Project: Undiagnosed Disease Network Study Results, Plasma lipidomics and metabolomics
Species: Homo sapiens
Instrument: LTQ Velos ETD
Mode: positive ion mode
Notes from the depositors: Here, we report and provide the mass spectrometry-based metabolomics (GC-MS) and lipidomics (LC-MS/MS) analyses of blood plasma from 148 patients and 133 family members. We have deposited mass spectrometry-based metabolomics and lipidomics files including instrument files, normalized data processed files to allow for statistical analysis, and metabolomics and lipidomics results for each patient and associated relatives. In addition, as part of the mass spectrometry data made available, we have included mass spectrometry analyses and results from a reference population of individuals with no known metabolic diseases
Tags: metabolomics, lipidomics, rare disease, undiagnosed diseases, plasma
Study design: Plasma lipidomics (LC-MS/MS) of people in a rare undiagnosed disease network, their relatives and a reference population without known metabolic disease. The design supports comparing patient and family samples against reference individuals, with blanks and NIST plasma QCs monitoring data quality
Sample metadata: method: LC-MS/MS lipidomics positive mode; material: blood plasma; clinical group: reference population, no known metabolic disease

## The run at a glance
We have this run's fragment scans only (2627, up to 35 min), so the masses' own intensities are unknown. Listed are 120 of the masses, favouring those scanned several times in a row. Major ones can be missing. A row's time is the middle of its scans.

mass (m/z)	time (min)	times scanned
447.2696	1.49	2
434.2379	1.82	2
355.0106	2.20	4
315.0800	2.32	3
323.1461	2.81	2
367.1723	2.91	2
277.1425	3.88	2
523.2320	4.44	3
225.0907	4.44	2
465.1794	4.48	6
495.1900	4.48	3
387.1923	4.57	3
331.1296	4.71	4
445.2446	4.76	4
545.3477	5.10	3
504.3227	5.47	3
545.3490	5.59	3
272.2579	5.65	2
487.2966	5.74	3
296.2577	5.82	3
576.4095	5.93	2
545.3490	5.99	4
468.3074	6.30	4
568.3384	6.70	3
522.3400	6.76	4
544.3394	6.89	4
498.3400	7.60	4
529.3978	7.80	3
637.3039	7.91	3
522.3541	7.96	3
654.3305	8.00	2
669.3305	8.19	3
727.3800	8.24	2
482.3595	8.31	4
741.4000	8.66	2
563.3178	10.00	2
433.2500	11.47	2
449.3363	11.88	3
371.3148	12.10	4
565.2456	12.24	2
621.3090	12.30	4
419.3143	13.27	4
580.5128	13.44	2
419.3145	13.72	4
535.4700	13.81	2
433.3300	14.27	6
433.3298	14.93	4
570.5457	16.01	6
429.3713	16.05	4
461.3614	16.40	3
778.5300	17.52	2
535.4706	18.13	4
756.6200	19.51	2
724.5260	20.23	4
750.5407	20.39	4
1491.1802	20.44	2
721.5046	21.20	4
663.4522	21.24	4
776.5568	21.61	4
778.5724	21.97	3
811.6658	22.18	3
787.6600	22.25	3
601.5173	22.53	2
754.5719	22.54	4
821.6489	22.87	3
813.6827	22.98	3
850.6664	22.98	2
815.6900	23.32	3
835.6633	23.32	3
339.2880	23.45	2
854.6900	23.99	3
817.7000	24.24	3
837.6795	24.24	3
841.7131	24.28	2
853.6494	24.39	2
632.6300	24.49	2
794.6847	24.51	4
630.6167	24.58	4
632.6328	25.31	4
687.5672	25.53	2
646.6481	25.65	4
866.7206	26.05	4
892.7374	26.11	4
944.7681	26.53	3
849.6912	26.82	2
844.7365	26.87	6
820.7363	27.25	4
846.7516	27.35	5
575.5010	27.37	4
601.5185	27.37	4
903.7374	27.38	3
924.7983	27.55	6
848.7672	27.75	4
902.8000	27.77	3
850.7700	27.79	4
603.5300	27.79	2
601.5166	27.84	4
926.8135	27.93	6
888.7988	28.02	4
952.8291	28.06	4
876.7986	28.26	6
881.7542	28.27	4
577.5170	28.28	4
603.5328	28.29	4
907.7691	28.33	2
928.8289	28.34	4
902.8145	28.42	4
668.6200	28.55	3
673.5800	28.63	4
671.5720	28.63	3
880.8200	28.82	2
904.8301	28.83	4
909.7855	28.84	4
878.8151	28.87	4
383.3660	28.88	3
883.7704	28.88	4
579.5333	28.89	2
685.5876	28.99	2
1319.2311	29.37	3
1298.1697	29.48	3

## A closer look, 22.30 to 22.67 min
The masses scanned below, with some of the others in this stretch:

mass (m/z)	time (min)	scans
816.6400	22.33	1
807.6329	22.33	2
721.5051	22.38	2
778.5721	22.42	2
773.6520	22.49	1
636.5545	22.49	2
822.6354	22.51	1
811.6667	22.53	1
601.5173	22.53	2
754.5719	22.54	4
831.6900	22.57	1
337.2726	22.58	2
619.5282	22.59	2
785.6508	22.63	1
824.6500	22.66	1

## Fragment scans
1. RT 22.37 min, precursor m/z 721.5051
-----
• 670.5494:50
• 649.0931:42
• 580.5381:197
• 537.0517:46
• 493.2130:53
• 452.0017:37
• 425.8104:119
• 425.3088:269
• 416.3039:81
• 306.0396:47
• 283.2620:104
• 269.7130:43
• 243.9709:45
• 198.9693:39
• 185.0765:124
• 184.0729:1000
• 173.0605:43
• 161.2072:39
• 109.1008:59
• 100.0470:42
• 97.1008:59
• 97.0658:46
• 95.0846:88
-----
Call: By mass alone: 109.1008 C8H13+, 97.1008 C7H13+, 95.0846 C7H11+.

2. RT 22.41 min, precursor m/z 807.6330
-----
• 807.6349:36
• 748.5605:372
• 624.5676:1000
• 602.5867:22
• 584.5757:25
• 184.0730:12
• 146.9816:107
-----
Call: A weak lead: SM 40:2;O2, C45H89N2O6P, [M+Na]+. Confidence 0.51.
Fragment ions: 807.6349: precursor; 748.5605: C42H80NNaO6P+ (loss of C3H9N); 146.9816: C2H5NaO4P+

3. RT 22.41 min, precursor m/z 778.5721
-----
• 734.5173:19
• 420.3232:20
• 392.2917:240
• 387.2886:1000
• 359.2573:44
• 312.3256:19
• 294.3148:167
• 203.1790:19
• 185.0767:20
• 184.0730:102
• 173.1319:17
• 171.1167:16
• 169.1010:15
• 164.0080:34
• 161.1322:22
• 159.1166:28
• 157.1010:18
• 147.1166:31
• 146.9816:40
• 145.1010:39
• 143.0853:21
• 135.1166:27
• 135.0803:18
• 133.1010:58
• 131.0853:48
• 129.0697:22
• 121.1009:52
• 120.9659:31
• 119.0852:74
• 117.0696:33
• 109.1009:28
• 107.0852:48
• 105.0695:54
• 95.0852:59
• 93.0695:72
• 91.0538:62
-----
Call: Composition C45H81NO7P+; not identified further. Confidence 1.00.
Fragment ions: 392.2917: C20H43NO4P+; 387.2886: C25H39O3+; 359.2573: C23H35O3+; 294.3148: C20H40N+; 184.0730: C5H15NO4P+; 133.1010: C10H13+; 131.0853: C10H11+; 121.1009: C9H13+; 119.0852: C9H11+; 107.0852: C8H11+; 105.0695: C8H9+; 95.0852: C7H11+; 93.0695: C7H9+; 91.0538: C7H7+

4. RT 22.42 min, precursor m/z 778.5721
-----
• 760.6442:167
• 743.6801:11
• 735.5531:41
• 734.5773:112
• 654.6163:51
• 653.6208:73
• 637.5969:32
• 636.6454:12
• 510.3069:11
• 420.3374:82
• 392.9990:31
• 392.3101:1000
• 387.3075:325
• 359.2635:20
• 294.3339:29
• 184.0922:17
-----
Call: Composition C45H81NO7P+; not identified further. This scan alone may not settle the call.

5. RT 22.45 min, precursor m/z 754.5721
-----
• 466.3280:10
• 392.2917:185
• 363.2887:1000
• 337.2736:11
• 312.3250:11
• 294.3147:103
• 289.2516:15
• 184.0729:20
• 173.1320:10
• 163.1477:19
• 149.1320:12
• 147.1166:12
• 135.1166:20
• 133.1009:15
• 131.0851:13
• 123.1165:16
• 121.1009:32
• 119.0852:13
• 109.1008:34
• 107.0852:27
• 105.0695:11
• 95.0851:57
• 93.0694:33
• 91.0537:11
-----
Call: Composition C43H81NO7P+; not identified further. Confidence 1.00.
Fragment ions: 392.2917: C20H43NO4P+; 363.2887: C23H39O3+; 294.3147: C20H40N+; 95.0851: C7H11+

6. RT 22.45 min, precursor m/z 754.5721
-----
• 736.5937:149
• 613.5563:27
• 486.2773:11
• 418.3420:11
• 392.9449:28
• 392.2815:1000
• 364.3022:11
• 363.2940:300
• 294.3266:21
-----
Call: Composition C43H81NO7P+; not identified further. Confidence 0.99. Class: Glycerophospholipids.

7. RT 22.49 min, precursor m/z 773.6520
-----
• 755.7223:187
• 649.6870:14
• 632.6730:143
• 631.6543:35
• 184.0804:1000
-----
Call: Composition C44H90N2O6P+; not identified further. This scan alone may not settle the call.

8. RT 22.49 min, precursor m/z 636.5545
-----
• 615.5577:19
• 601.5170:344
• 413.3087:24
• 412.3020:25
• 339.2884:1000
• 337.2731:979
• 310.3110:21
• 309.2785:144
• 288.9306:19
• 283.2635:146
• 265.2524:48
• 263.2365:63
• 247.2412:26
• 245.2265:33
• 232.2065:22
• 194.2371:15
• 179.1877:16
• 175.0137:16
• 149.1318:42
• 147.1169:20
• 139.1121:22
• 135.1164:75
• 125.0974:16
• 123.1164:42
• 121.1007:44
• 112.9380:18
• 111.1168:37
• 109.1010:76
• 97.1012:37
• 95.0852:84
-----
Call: The fragments point to diacylglycerol: DG 18:1_18:2, C39H70O5, [M+NH4]+.
Fragment ions: 601.5170: C39H69O4+ (loss of H2O + NH3); 339.2884: C21H39O3+; 337.2731: C21H37O3+; 309.2785: C20H37O2+; 283.2635: C18H35O2+; 265.2524: C18H33O+; 263.2365: C18H31O+; 149.1318: C11H17+; 135.1164: C10H15+; 123.1164: C9H15+; 121.1007: C9H13+; 109.1010: C8H13+; 95.0852: C7H11+

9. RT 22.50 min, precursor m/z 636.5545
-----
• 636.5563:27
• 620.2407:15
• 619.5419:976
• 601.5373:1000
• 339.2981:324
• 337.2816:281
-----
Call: Ion formula probably C39H74NO5+. Much of the strong signal is not assigned to this ion.

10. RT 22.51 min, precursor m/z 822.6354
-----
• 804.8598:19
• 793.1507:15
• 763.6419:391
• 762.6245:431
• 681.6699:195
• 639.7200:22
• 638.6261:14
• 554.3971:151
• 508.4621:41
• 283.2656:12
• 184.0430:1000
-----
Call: Ion C48H89NO7P+, likely [M+H]+ of C48H88NO7P; structure open. This scan alone may not settle the call. Confidence 0.73.
Fragment ions: 554.3971: C31H57NO5P+

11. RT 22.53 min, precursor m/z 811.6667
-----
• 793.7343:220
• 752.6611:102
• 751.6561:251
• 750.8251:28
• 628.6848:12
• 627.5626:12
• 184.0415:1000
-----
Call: Ion formula probably C47H92N2O6P+. This scan alone may not settle the call. Much of the strong signal is not assigned to this ion.

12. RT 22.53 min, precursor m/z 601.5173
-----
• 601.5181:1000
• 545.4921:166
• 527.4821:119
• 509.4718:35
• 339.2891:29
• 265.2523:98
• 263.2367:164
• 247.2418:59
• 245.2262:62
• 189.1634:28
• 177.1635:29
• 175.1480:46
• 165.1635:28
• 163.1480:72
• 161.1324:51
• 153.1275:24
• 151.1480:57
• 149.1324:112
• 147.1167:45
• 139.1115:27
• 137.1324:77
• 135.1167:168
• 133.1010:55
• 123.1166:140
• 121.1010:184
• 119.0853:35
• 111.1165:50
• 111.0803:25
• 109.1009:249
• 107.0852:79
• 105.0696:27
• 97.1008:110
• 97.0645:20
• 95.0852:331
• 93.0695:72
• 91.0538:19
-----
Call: Appears at about the same time as scan 8, and together they fit one molecule, C39H70O5, as [M+NH4]+ there and [M+H-H2O]+ here. So this ion is probably C39H69O4+.
Fragment ions: 601.5181: precursor; 545.4921: C36H65O3+ (loss of C3H4O); 527.4821: C36H63O2+ (loss of C3H6O2); 509.4718: C36H61O+ (loss of C3H8O3); 339.2891: C21H39O3+; 265.2523: C18H33O+; 263.2367: C18H31O+; 247.2418: C18H31+; 245.2262: C18H29+; 189.1634: C14H21+; 177.1635: C13H21+; 175.1480: C13H19+; 165.1635: C12H21+; 163.1480: C12H19+; 161.1324: C12H17+; 153.1275: C10H17O+; 151.1480: C11H19+; 149.1324: C11H17+; 147.1167: C11H15+; 139.1115: C9H15O+; 137.1324: C10H17+; 135.1167: C10H15+; 133.1010: C10H13+; 123.1166: C9H15+; 121.1010: C9H13+; 119.0853: C9H11+; 111.1165: C8H15+; 111.0803: C7H11O+; 109.1009: C8H13+; 107.0852: C8H11+; 105.0696: C8H9+; 97.1008: C7H13+; 97.0645: C6H9O+; 95.0852: C7H11+; 93.0695: C7H9+; 91.0538: C7H7+

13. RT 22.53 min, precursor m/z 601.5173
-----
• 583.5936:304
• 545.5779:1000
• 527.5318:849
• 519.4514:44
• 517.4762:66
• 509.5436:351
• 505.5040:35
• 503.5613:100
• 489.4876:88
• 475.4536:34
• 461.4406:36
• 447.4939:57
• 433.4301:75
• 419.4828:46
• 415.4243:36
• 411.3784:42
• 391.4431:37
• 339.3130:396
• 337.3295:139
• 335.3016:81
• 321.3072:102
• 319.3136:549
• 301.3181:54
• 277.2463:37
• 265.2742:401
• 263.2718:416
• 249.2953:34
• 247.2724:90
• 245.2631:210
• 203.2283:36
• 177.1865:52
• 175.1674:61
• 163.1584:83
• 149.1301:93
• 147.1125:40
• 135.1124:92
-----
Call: Appears at about the same time as scan 8, and the two masses fit one molecule, C39H70O5, as [M+NH4]+ there and [M+H-H2O]+ here. That would make the ion C39H69O4+.

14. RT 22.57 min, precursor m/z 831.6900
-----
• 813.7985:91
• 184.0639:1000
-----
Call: Ion C47H96N2O7P+, likely [M+H]+ of C47H95N2O7P; structure open. This scan alone may not settle the call. Confidence 0.70.

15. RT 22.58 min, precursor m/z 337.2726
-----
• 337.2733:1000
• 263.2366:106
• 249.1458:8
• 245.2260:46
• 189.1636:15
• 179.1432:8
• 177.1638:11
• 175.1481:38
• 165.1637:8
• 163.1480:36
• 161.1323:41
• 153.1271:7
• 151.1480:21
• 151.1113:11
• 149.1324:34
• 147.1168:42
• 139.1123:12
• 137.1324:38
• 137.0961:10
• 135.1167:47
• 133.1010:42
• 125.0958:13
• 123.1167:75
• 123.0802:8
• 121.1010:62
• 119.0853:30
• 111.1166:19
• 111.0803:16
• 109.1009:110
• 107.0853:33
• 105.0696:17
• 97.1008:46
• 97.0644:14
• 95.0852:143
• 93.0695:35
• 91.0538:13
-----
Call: A weak lead: MG 18:2, C21H38O4, [M+H-H2O]+. Confidence 0.65.
Fragment ions: 337.2733: precursor; 263.2366: C18H31O+ (loss of C3H6O2); 245.2260: C18H29+ (loss of C3H8O3); 189.1636: C14H21+; 179.1432: C12H19O+; 177.1638: C13H21+; 175.1481: C13H19+; 165.1637: C12H21+; 163.1480: C12H19+; 161.1323: C12H17+; 153.1271: C10H17O+; 151.1480: C11H19+; 151.1113: C10H15O+; 149.1324: C11H17+; 147.1168: C11H15+; 139.1123: C9H15O+; 137.1324: C10H17+; 137.0961: C9H13O+; 135.1167: C10H15+; 133.1010: C10H13+; 125.0958: C8H13O+; 123.1167: C9H15+; 123.0802: C8H11O+; 121.1010: C9H13+; 119.0853: C9H11+; 111.1166: C8H15+; 111.0803: C7H11O+; 109.1009: C8H13+; 107.0853: C8H11+; 105.0696: C8H9+; 97.1008: C7H13+; 97.0644: C6H9O+; 95.0852: C7H11+; 93.0695: C7H9+; 91.0538: C7H7+

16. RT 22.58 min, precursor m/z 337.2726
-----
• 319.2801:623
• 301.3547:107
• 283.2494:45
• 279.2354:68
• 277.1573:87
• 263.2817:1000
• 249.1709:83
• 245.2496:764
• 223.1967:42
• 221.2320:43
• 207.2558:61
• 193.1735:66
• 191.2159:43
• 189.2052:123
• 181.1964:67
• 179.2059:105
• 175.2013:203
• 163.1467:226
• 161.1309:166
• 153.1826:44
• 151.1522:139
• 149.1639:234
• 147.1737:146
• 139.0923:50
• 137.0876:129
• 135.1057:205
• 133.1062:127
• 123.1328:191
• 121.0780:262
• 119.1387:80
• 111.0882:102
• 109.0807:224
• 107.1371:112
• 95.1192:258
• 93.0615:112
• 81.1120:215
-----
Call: Ion formula probably C21H37O3+. Much of the strong signal is not assigned to this ion.

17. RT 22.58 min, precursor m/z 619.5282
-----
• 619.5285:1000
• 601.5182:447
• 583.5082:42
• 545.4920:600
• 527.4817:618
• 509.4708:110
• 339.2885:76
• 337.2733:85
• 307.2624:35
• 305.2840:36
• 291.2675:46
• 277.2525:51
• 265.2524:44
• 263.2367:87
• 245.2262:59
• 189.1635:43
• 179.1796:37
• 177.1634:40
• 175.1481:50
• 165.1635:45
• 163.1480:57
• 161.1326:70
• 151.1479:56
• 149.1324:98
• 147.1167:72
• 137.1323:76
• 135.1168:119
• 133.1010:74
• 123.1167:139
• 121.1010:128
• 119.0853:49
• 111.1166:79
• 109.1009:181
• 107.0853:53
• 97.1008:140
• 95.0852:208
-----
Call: Ion C39H71O5+, likely [M+H]+ of C39H70O5; structure open. Confidence 0.85.
Fragment ions: 619.5285: precursor; 601.5182: C39H69O4+ (loss of H2O); 583.5082: C39H67O3+ (loss of 2 H2O); 545.4920: C36H65O3+ (loss of C3H6O2); 527.4817: C36H63O2+ (loss of C3H8O3); 509.4708: C36H61O+; 339.2885: C21H39O3+; 337.2733: C21H37O3+; 307.2624: C20H35O2+; 305.2840: C21H37O+; 291.2675: C20H35O+; 277.2525: C19H33O+; 265.2524: C18H33O+; 263.2367: C18H31O+; 245.2262: C18H29+; 189.1635: C14H21+; 179.1796: C13H23+; 177.1634: C13H21+; 175.1481: C13H19+; 165.1635: C12H21+; 163.1480: C12H19+; 161.1326: C12H17+; 151.1479: C11H19+; 149.1324: C11H17+; 147.1167: C11H15+; 137.1323: C10H17+; 135.1168: C10H15+; 133.1010: C10H13+; 123.1167: C9H15+; 121.1010: C9H13+; 119.0853: C9H11+; 111.1166: C8H15+; 109.1009: C8H13+; 107.0853: C8H11+; 97.1008: C7H13+; 95.0852: C7H11+

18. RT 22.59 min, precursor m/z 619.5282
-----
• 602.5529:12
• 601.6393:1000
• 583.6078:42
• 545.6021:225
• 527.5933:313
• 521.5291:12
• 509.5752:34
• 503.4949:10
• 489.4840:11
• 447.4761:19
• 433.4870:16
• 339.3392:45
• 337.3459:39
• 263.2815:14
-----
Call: Ion formula probably C39H71O5+. This scan alone may not settle the call. Much of the strong signal is not assigned to this ion.

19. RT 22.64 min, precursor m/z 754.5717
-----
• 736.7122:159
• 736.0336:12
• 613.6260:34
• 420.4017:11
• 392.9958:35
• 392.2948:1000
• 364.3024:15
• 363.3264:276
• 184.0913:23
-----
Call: Ion formula probably C43H81NO7P+. Confidence 0.81.
Fragment ions: 392.2948: C27H38NO+; 363.3264: C24H43O2+

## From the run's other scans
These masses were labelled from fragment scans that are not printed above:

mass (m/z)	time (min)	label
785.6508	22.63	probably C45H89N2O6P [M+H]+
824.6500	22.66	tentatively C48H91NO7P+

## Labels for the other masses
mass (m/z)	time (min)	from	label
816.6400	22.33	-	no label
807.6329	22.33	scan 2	tentatively SM 40:2;O2, C45H89N2O6P [M+Na]+
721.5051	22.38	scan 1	no label
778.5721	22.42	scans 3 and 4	C45H81NO7P+
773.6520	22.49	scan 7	probably C44H90N2O6P+
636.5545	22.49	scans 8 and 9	DG 18:1_18:2, C39H70O5 [M+NH4]+
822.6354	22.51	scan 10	probably C48H88NO7P [M+H]+
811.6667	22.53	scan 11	tentatively C47H92N2O6P+ (the spectrum may be mixed)
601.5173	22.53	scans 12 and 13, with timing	probably [M+H-H2O]+ of the molecule that gives 636.5545 (DG 18:1_18:2)
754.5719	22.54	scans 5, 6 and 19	C43H81NO7P+
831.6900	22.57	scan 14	probably C47H95N2O7P [M+H]+
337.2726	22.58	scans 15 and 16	tentatively MG 18:2, C21H38O4 [M+H-H2O]+
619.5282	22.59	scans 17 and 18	probably C39H70O5 [M+H]+

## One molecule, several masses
- At 22.49 min, 2 masses probably come from one molecule, DG 18:1_18:2 (C39H70O5): 636.5545 [M+NH4]+ and 601.5173 [M+H-H2O]+.